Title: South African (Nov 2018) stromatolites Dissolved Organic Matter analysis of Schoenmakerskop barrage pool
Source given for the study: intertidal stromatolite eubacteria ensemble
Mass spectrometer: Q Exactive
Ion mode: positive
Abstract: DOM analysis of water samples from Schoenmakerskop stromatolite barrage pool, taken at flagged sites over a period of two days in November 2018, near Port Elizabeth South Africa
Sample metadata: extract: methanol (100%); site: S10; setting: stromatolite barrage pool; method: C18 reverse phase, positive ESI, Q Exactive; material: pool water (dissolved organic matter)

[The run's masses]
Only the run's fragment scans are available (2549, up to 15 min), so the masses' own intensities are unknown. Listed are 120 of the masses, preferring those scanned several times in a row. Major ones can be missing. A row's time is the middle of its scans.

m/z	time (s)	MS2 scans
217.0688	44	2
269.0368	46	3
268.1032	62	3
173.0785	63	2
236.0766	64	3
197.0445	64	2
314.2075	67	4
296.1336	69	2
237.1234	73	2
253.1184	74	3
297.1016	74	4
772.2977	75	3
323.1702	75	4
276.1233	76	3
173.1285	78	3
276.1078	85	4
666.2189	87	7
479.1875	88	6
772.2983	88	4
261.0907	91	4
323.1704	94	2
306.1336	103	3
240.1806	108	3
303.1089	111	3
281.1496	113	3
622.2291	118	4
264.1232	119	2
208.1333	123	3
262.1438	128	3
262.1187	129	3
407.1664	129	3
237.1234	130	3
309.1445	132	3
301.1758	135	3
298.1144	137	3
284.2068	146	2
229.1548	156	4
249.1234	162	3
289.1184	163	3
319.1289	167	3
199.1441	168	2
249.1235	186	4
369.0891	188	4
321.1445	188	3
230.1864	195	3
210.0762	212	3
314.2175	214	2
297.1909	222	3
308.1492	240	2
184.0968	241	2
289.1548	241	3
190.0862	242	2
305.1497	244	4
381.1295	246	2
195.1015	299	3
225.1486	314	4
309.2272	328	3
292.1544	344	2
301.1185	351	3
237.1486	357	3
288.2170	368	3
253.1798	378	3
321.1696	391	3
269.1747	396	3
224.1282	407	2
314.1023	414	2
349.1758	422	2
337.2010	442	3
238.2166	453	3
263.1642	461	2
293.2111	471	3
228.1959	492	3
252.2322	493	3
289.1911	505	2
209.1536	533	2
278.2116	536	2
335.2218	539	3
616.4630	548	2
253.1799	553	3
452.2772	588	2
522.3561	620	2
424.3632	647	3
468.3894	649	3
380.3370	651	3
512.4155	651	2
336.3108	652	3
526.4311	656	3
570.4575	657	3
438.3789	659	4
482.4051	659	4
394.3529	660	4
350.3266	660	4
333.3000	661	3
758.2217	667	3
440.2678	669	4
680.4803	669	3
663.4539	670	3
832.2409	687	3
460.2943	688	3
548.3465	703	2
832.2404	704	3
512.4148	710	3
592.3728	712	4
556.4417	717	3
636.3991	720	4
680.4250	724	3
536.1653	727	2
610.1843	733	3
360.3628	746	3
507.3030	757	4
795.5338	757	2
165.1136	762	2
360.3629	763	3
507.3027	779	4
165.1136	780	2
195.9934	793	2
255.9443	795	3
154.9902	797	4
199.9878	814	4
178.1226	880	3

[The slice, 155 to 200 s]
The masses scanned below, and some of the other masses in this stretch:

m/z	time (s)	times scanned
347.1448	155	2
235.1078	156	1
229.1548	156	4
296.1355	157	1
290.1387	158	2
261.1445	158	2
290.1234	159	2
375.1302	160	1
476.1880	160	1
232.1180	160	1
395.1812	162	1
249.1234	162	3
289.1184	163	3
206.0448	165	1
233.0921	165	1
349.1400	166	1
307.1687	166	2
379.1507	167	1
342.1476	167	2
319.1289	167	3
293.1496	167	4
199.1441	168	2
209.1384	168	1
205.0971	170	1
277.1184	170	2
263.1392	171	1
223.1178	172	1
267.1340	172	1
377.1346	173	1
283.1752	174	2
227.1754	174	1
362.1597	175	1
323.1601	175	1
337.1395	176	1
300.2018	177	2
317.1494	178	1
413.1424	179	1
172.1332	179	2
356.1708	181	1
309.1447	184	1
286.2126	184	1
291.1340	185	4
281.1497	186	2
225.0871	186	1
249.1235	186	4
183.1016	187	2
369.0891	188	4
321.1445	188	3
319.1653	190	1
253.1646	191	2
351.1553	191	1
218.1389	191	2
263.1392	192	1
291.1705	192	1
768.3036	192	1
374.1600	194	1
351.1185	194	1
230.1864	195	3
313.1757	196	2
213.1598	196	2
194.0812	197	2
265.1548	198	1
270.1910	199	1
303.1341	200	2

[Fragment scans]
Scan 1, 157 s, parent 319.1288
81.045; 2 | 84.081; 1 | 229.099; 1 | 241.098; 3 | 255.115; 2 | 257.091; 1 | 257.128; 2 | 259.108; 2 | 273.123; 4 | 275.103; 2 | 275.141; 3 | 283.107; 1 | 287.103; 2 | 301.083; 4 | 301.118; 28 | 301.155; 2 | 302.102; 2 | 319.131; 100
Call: Ion formula C16H19N2O5+; adduct and structure open.
Fragment ions: 81.045: C4H5N2+; 84.081: C5H10N+; 241.098: C14H13N2O2+ (C2H6O3 lost); 257.091: C14H13N2O3+ (C2H6O2 lost); 257.128: C15H17N2O2+ (CH2O3 lost); 259.108: C14H15N2O3+ (C2H4O2 lost); 273.123: C15H17N2O3+ (CH2O2 lost); 275.103: C14H15N2O4+ (C2H4O lost); 283.107: C16H15N2O3+ (2 H2O lost); 287.103: C15H15N2O4+ (CH4O lost); 301.118: C16H17N2O4+ (H2O lost); 302.102: C16H16NO5+ (NH3 lost); 319.131: precursor

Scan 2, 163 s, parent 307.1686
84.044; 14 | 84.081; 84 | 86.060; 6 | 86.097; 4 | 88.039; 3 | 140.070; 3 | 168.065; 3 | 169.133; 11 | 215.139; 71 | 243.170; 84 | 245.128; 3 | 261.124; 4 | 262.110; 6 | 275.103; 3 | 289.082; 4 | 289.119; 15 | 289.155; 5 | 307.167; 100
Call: Level 4: C13H26N2O4S | [M+H]+.
Fragment ions: 84.044: C4H6NO+; 84.081: C5H10N+; 86.060: C4H8NO+; 86.097: C5H12N+; 169.133: C9H17N2O+; 215.139: C10H19N2O3+ (C3H8OS lost); 243.170: C12H23N2O3+ (CH4OS lost); 262.110: C11H20NO4S+ (C2H7N lost); 307.167: precursor

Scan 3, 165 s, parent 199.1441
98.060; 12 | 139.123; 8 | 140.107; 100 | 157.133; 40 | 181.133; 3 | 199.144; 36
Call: Ion formula C10H19N2O2+; adduct and structure open.
Fragment ions: 98.060: C5H8NO+; 139.123: C8H15N2+ (C2H4O2 lost); 140.107: C8H14NO+ (C2H5NO lost); 157.133: C8H17N2O+ (C2H2O lost); 199.144: precursor

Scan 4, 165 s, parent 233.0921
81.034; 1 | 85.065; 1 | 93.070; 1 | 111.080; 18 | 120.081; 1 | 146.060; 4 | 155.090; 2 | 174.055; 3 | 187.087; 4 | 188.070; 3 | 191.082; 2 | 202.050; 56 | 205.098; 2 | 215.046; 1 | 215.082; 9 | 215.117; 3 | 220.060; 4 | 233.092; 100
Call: Ion formula C12H13N2O3+; adduct and structure open.
Fragment ions: 146.060: C9H8NO+ (C3H5NO2 lost); 174.055: C10H8NO2+ (C2H5NO lost); 187.087: C11H11N2O+ (CH2O2 lost); 188.070: C11H10NO2+ (CH3NO lost); 202.050: C11H8NO3+ (CH5N lost); 215.082: C12H11N2O2+ (H2O lost); 233.092: precursor

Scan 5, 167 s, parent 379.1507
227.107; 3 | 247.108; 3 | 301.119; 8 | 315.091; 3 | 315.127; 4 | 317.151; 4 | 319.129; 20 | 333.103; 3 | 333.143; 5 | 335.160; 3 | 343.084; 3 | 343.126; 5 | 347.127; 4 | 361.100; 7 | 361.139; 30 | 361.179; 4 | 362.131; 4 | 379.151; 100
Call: Ion formula C18H23N2O7+; adduct and structure open.
Fragment ions: 227.107: C15H15O2+; 247.108: C13H15N2O3+; 301.119: C16H17N2O4+ (C2H6O3 lost); 319.129: C16H19N2O5+ (C2H4O2 lost); 335.160: C17H23N2O5+ (CO2 lost); 361.139: C18H21N2O6+ (H2O lost); 379.151: precursor

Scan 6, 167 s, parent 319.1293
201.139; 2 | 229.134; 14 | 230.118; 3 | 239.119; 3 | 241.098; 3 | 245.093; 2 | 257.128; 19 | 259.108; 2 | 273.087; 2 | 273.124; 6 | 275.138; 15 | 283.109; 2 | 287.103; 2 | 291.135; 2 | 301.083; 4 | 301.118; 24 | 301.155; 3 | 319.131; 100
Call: Mass differences fit H2O to 301.118, CO2 to 275.138, CH2O2 to 273.124. Candidate ion formulas, none certain: C16H19N2O5+, score 0.89. If right, neutral C16H18N2O5, [M+H]+. If C16H19N2O5+: assigned ions: 301.118 C16H17N2O4+, 287.103 C15H15N2O4+, 283.109 C16H15N2O3+, 275.138 C15H19N2O3+, 273.124 C15H17N2O3+, 273.087 C14H13N2O4+, 259.108 C14H15N2O3+, 257.128 C15H17N2O2+, 241.098 C14H13N2O2+, 239.119 C15H15N2O+, 230.118 C14H16NO2+, 229.134 C14H17N2O+, 201.139 C13H17N2+. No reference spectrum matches.

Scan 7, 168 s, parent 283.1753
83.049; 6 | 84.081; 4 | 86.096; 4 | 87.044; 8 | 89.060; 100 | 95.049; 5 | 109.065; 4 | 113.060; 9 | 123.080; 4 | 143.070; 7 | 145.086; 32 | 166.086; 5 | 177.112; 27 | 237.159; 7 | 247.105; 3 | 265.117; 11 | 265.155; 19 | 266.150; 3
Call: Candidate ion formulas, none certain: C12H27O7+, score 0.75. If right, neutral C12H26O7, [M+H]+. If C12H27O7+: assigned product ions: 177.112 C8H17O4+, 145.086 C7H13O3+, 143.070 C7H11O3+, 113.060 C6H9O2+, 109.065 C7H9O+, 95.049 C6H7O+, 89.060 C4H9O2+, 87.044 C4H7O2+, 83.049 C5H7O+. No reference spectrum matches.

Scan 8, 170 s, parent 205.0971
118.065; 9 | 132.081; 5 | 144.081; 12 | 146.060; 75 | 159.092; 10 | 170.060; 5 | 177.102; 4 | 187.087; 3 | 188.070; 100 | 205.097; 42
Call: Putatively Tryptophan (C11H12N2O2, [M+H]+): NC(Cc1c[nH]c2ccccc12)C(=O)O The isomer O=C(O)CNCc1c[nH]c2ccccc12 fits about as well.
Fragment ions: 118.065: C8H8N+ (C3H5NO2 lost); 132.081: C9H10N+ (C2H3NO2 lost); 144.081: C10H10N+ (CH3NO2 lost); 146.060: C9H8NO+ (C2H5NO lost); 159.092: C10H11N2+ (CH2O2 lost); 170.060: C11H8NO+ (H2O + NH3 lost); 188.070: C11H10NO2+ (NH3 lost); 205.097: precursor

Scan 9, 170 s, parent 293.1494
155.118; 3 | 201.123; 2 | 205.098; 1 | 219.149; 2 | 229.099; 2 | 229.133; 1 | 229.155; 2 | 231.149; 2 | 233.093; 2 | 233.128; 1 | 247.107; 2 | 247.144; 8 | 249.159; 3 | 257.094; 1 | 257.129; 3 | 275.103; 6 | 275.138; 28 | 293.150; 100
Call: Ion formula C15H21N2O4+; adduct and structure open.
Fragment ions: 155.118: C8H15N2O+; 201.123: C9H17N2O3+ (C6H4O lost); 205.098: C11H13N2O2+ (C4H8O2 lost); 219.149: C13H19N2O+ (C2H2O3 lost); 229.133: C14H17N2O+ (CH2O2 + H2O lost); 231.149: C14H19N2O+ (CH2O3 lost); 233.093: C12H13N2O3+ (C3H8O lost); 233.128: C13H17N2O2+ (C2H4O2 lost); 247.107: C13H15N2O3+ (C2H6O lost); 247.144: C14H19N2O2+ (CH2O2 lost); 249.159: C14H21N2O2+ (CO2 lost); 257.129: C15H17N2O2+ (2 H2O lost); 275.138: C15H19N2O3+ (H2O lost); 293.150: precursor

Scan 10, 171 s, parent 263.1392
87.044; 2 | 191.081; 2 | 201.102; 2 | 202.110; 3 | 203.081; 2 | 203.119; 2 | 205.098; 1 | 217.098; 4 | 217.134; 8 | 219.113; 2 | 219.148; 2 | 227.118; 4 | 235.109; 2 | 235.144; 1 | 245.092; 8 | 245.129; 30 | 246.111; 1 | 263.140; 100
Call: Ion formula C14H19N2O3+; adduct and structure open.
Fragment ions: 87.044: C4H7O2+; 191.081: C10H11N2O2+ (C4H8O lost); 201.102: C12H13N2O+ (C2H6O2 lost); 203.081: C11H11N2O2+ (C3H8O lost); 217.134: C13H17N2O+ (CH2O2 lost); 219.113: C12H15N2O2+ (C2H4O lost); 227.118: C14H15N2O+ (2 H2O lost); 235.109: C12H15N2O3+ (C2H4 lost); 245.129: C14H17N2O2+ (H2O lost); 263.140: precursor

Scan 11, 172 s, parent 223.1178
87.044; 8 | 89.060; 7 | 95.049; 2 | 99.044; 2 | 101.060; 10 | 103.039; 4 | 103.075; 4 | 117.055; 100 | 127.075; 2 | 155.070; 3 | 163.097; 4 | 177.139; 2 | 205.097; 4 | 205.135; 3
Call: Ion C9H19O6+, likely [M+H]+ of C9H18O6; structure open.
Fragment ions: 87.044: C4H7O2+; 89.060: C4H9O2+; 101.060: C5H9O2+; 103.075: C5H11O2+; 117.055: C5H9O3+
Possible structures for C9H18O6 [M+H]+ (probability): methyl 2-[2-[2-(2-hydroxyethoxy)ethoxy]ethoxy]acetate, COC(=O)COCCOCCOCCO 22%; 2-[2-(2-hydroxyethoxy)ethoxy]ethyl 2-methoxyacetate, COCC(=O)OCCOCCOCCO 12%; none of these 66%

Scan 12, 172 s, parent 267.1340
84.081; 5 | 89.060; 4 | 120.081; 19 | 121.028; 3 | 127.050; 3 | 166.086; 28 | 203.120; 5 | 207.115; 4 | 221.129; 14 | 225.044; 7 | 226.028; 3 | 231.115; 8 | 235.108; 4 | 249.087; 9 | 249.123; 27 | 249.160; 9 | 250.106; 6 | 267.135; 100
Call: Ion C13H19N2O4+, likely [M+H]+ of C13H18N2O4; structure open. Likely class: Carboxylic acids and derivatives.
Fragment ions: 84.081: C5H10N+; 89.060: C4H9O2+; 120.081: C8H10N+; 121.028: C7H5O2+; 127.050: C5H7N2O2+; 166.086: C9H12NO2+; 221.129: C12H17N2O2+ (CH2O2 lost); 235.108: C12H15N2O3+ (CH4O lost); 249.123: C13H17N2O3+ (H2O lost); 250.106: C13H16NO4+ (NH3 lost); 267.135: precursor

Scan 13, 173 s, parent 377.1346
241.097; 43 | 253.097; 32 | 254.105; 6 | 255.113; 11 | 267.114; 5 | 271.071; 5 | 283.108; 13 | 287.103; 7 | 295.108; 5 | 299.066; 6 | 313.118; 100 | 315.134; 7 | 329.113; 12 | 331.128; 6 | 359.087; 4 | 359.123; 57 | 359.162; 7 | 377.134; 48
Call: Ion C18H21N2O7+, likely [M+H]+ of C18H20N2O7; structure open.
Fragment ions: 241.097: C14H13N2O2+; 253.097: C15H13N2O2+; 255.113: C15H15N2O2+; 267.114: C16H15N2O2+; 271.071: C14H11N2O4+; 283.108: C16H15N2O3+ (C2H6O4 lost); 287.103: C15H15N2O4+ (C3H6O3 lost); 295.108: C17H15N2O3+; 299.066: C15H11N2O5+; 313.118: C17H17N2O4+ (CH2O2 + H2O lost); 315.134: C17H19N2O4+ (CH2O3 lost); 329.113: C17H17N2O5+ (CH4O2 lost); 331.128: C17H19N2O5+ (CH2O2 lost); 359.123: C18H19N2O6+ (H2O lost); 377.134: precursor

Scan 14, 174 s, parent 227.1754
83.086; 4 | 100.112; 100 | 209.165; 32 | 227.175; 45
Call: Ion formula C12H23N2O2+; adduct and structure open.
Fragment ions: 83.086: C6H11+; 100.112: C6H14N+; 209.165: C12H21N2O+ (H2O lost); 227.175: precursor

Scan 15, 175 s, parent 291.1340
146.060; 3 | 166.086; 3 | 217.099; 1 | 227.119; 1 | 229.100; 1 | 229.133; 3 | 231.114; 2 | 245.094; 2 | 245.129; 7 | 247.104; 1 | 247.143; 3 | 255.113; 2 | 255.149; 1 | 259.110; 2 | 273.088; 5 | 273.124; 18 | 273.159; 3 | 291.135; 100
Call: Ion formula C15H19N2O4+; adduct and structure open.
Fragment ions: 146.060: C9H8NO+; 166.086: C9H12NO2+; 227.119: C14H15N2O+ (CH2O2 + H2O lost); 229.133: C14H17N2O+ (CH2O3 lost); 245.129: C14H17N2O2+ (CH2O2 lost); 255.113: C15H15N2O2+ (2 H2O lost); 273.124: C15H17N2O3+ (H2O lost); 291.135: precursor

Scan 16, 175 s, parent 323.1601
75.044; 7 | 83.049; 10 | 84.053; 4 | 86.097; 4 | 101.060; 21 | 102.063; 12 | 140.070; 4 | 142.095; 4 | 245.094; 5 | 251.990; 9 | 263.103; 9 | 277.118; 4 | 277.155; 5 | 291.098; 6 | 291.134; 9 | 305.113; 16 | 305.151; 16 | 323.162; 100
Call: Ion formula C16H23N2O5+; adduct and structure open.
Fragment ions: 75.044: C3H7O2+; 83.049: C5H7O+; 86.097: C5H12N+; 101.060: C5H9O2+; 140.070: C7H10NO2+; 263.103: C13H15N2O4+ (C3H8O lost); 277.118: C14H17N2O4+ (C2H6O lost); 277.155: C15H21N2O3+ (CH2O2 lost); 291.134: C15H19N2O4+ (CH4O lost); 323.162: precursor

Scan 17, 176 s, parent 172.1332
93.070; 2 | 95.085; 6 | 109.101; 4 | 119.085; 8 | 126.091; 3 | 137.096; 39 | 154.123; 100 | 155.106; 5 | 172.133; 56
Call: Putatively gabapentin (C9H17NO2, [M+H]+): NCC1(CC(=O)O)CCCCC1. (Organic acids and derivatives / Carboxylic acids and derivatives).
Fragment ions: 93.070: C7H9+; 95.085: C7H11+ (C2H7NO2 lost); 109.101: C8H13+ (CH5NO2 lost); 119.085: C9H11+ (2 H2O + NH3 lost); 137.096: C9H13O+ (H2O + NH3 lost); 154.123: C9H16NO+ (H2O lost); 155.106: C9H15O2+ (NH3 lost); 172.133: precursor

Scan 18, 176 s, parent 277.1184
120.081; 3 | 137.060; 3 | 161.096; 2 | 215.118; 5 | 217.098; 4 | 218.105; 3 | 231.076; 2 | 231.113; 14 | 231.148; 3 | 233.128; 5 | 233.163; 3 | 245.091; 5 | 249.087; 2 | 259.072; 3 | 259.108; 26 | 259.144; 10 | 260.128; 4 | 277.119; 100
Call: Ion formula C14H17N2O4+; adduct and structure open.
Fragment ions: 120.081: C8H10N+; 137.060: C8H9O2+; 161.096: C11H13O+; 215.118: C13H15N2O+ (CH2O3 lost); 218.105: C12H14N2O2+•; 231.076: C12H11N2O3+ (C2H6O lost); 231.113: C13H15N2O2+ (CH2O2 lost); 233.128: C13H17N2O2+ (CO2 lost); 245.091: C13H13N2O3+ (CH4O lost); 249.087: C12H13N2O4+ (C2H4 lost); 259.108: C14H15N2O3+ (H2O lost); 277.119: precursor

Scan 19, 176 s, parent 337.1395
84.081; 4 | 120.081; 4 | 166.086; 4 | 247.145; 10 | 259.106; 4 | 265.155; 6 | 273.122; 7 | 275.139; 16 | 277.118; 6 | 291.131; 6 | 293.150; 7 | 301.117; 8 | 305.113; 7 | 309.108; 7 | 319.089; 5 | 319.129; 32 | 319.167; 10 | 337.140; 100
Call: Ion formula C16H21N2O6+; adduct and structure open.
Fragment ions: 84.081: C5H10N+; 120.081: C8H10N+; 166.086: C9H12NO2+; 247.145: C14H19N2O2+ (C2H2O4 lost); 265.155: C14H21N2O3+ (C2O3 lost); 275.139: C15H19N2O3+ (CH2O3 lost); 277.118: C14H17N2O4+ (C2H4O2 lost); 293.150: C15H21N2O4+ (CO2 lost); 305.113: C15H17N2O5+ (CH4O lost); 309.108: C14H17N2O6+ (C2H4 lost); 319.129: C16H19N2O5+ (H2O lost); 337.140: precursor

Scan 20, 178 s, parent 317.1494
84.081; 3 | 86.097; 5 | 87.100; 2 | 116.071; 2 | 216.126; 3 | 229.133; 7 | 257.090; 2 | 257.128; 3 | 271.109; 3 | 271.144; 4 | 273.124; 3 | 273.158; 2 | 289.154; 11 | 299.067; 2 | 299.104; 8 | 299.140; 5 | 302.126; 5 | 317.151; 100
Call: Ion formula C17H21N2O4+; adduct and structure open.
Fragment ions: 84.081: C5H10N+; 86.097: C5H12N+; 116.071: C5H10NO2+; 216.126: C13H16N2O+•; 229.133: C14H17N2O+ (C3H4O3 lost); 257.128: C15H17N2O2+ (C2H4O2 lost); 271.109: C15H15N2O3+ (C2H6O lost); 271.144: C16H19N2O2+ (CH2O2 lost); 273.124: C15H17N2O3+ (C2H4O lost); 289.154: C16H21N2O3+ (CO lost); 299.140: C17H19N2O3+ (H2O lost); 302.126: C16H18N2O4+•; 317.151: precursor

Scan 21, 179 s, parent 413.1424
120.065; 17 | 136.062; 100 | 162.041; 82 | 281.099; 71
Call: C15H20N6O8, seen as [M+H]+. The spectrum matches N6-Threonylcarbamoyladenosine, CC(O)C(NC(=O)Nc1ncnc2c1ncn2C1OC(CO)C(O)C1O)C(=O)O (MSI level 2). (Nucleosides, nucleotides, and analogues > Purine nucleosides).
Fragment ions: 120.065: C4H10NO3+ (*NC(C(=O)O)C(C)O); 136.062: C5H6N5+ protonated adenine; 162.041: C6H4N5O+; 281.099: C10H13N6O4+ (*n1cnc2c(NC(=O)NC(C(=O)O)C(C)O)ncnc21)

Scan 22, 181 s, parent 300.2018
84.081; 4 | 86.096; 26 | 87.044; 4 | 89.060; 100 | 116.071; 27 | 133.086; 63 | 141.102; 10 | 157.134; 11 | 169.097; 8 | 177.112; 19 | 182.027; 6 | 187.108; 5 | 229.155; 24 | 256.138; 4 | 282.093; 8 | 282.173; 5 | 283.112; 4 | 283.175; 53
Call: Ion formula C12H30NO7+; adduct and structure open. Likely class: Organooxygen compounds.
Fragment ions: 87.044: C4H7O2+; 89.060: C4H9O2+; 133.086: C6H13O3+; 256.138: C9H22NO7+ (C3H8 lost); 283.175: C12H27O7+ (NH3 lost)

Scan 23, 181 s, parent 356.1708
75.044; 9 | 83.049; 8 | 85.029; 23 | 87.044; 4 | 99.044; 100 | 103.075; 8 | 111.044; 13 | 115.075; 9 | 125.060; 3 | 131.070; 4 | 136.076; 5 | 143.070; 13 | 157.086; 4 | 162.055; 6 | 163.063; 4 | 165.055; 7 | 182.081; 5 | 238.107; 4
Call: Ion formula C17H26NO7+; adduct and structure open.
Fragment ions: 75.044: C3H7O2+; 83.049: C5H7O+; 85.029: C4H5O2+; 99.044: C5H7O2+; 103.075: C5H11O2+; 111.044: C6H7O2+; 115.075: C6H11O2+; 131.070: C6H11O3+; 136.076: C8H10NO+; 143.070: C7H11O3+; 162.055: C9H8NO2+; 165.055: C9H9O3+; 182.081: C9H12NO3+; 238.107: C12H16NO4+

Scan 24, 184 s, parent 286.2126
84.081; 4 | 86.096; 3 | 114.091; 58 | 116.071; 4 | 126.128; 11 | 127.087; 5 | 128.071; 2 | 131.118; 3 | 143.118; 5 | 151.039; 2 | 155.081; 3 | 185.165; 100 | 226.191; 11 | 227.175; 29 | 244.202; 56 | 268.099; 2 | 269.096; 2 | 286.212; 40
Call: Ion C14H28N3O3+, likely [M+H]+ of C14H27N3O3; structure open. Likely class: Carboxylic acids and derivatives.
Fragment ions: 84.081: C5H10N+; 114.091: C6H12NO+; 116.071: C5H10NO2+; 126.128: C8H16N+; 127.087: C6H11N2O+; 143.118: C7H15N2O+; 185.165: C10H21N2O+; 226.191: C12H24N3O+ (C2H4O2 lost); 227.175: C12H23N2O2+ (C2H5NO lost); 244.202: C12H26N3O2+ (C2H2O lost); 286.212: precursor
Possible structures for C14H27N3O3 [M+H]+ (probability): CC(=O)NCCCCN(CCCCNC(C)=O)C(C)=O (in silico) 11%; 6-acetamido-N-(4-acetamidobutyl)hexanamide, CC(=O)NCCCCCC(=O)NCCCCNC(C)=O 6%; CC(=O)NCCCCNCCCCN(C(C)=O)C(C)=O (in silico) 5%; none of these 78%

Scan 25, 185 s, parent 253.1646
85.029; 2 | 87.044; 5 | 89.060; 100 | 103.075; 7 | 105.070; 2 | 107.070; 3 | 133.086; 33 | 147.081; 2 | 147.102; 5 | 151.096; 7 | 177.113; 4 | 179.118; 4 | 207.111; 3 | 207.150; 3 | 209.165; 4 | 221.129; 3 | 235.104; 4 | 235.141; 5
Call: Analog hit: Tetraethyleneglycol monobutyl ether | CCCCOCCOCCOCCOCCO | [M+H]+ | delta +1.9793 | +O -CH2. Likely C11H24O6, observed as [M+H]+. The link is tentative.
Fragment ions: 87.044: C4H7O2+; 89.060: C4H9O2+; 103.075: C5H11O2+; 107.070: C4H11O3+; 133.086: C6H13O3+; 147.102: C7H15O3+; 151.096: C6H15O4+

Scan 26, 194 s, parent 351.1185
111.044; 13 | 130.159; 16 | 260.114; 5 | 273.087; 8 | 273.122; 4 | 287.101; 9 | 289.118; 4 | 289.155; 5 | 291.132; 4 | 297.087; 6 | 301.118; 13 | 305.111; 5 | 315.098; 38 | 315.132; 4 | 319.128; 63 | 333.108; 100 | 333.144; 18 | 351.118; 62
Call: Ion formula C16H19N2O7+; adduct and structure open.
Fragment ions: 111.044: C6H7O2+; 273.087: C14H13N2O4+ (C2H6O3 lost); 289.118: C15H17N2O4+ (CH2O3 lost); 297.087: C16H13N2O4+ (3 H2O lost); 315.098: C16H15N2O5+ (2 H2O lost); 333.108: C16H17N2O6+ (H2O lost); 351.118: precursor

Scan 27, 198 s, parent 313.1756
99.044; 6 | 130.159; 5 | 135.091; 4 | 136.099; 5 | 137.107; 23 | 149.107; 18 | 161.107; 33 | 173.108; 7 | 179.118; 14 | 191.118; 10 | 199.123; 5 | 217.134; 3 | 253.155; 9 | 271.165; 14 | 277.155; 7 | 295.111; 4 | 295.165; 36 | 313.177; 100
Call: Ion C15H25N2O5+, likely [M+H]+ of C15H24N2O5; structure open.
Fragment ions: 99.044: C5H7O2+; 130.159: C8H20N+; 135.091: C8H11N2+; 136.099: C8H12N2+•; 137.107: C8H13N2+; 149.107: C9H13N2+; 161.107: C10H13N2+; 179.118: C10H15N2O+; 191.118: C11H15N2O+; 199.123: C13H15N2+; 217.134: C13H17N2O+; 253.155: C13H21N2O3+ (C2H4O2 lost); 271.165: C13H23N2O4+ (C2H2O lost); 277.155: C15H21N2O3+ (2 H2O lost); 295.165: C15H23N2O4+ (H2O lost); 313.177: precursor
Possible structures for C15H24N2O5 [M+H]+ (probability): CC(=O)Nc1cc(C)c(C)cc1NCC(O)C(O)C(O)CO (in silico) 21%; none of these 79%

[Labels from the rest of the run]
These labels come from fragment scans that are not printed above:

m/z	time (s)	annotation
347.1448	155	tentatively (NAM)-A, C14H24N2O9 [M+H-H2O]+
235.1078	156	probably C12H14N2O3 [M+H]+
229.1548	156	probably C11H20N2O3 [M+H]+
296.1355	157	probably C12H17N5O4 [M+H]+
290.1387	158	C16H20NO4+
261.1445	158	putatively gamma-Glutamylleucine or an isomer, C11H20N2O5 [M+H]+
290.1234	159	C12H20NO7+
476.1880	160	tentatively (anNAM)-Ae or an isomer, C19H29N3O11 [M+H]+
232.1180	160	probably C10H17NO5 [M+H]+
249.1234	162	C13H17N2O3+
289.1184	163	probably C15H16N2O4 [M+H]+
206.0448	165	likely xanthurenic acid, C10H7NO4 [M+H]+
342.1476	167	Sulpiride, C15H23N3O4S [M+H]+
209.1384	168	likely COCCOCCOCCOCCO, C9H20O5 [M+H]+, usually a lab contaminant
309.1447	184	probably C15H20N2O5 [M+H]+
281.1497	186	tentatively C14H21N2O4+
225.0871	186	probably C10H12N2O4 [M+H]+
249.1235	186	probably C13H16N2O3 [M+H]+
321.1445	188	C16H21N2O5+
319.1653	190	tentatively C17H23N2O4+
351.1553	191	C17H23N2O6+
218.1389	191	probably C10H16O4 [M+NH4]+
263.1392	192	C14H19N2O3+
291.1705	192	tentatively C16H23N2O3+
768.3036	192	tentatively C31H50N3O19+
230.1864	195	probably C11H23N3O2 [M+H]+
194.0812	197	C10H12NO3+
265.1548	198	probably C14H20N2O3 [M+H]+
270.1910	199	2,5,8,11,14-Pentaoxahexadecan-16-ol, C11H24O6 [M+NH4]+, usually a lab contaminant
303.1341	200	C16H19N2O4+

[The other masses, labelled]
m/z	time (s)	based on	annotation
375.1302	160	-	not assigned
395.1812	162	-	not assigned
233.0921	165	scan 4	C12H13N2O3+
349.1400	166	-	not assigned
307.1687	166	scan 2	probably C13H26N2O4S [M+H]+
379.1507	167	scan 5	C18H23N2O7+
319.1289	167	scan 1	C16H19N2O5+
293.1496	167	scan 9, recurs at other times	C15H21N2O4+ (perhaps background, or a peak's tail)
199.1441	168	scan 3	C10H19N2O2+
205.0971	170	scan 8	putatively Tryptophan or an isomer, C11H12N2O2 [M+H]+
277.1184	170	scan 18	C14H17N2O4+
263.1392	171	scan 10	C14H19N2O3+
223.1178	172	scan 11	probably C9H18O6 [M+H]+
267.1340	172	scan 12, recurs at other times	probably C13H18N2O4 [M+H]+ (perhaps background, or a peak's tail)
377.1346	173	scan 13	probably C18H20N2O7 [M+H]+
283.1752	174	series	likely an ethoxylated polymer, in a series 44.026 Da apart in neutral mass
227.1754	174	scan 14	C12H23N2O2+
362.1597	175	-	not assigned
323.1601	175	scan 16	C16H23N2O5+
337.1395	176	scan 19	C16H21N2O6+
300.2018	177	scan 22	C12H30NO7+, in a PEG-type series, so probably a contaminant
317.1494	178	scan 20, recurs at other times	C17H21N2O4+ (perhaps background, or a peak's tail)
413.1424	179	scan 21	putatively N6-Threonylcarbamoyladenosine, C15H20N6O8 [M+H]+
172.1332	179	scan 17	putatively gabapentin, C9H17NO2 [M+H]+
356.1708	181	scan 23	C17H26NO7+
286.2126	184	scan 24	probably C14H27N3O3 [M+H]+
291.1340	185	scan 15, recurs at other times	C15H19N2O4+ (perhaps background, or a peak's tail)
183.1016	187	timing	probably [M+H-H2O]+ of the molecule that gives 218.1389 (C10H16O4)
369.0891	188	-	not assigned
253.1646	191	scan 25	probably C11H24O6 [M+H]+
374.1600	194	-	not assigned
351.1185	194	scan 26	C16H19N2O7+
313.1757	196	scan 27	probably C15H24N2O5 [M+H]+
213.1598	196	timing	probably [M+H-NH3]+ of the molecule that gives 230.1864 (C11H23N3O2)

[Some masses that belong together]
- At 191 s, 2 masses probably come from one molecule, C10H16O4: 218.1389 [M+NH4]+ and 183.1016 [M+H-H2O]+.
- At 195 s, 2 masses probably come from one molecule, C11H23N3O2: 230.1864 [M+H]+ and 213.1598 [M+H-NH3]+.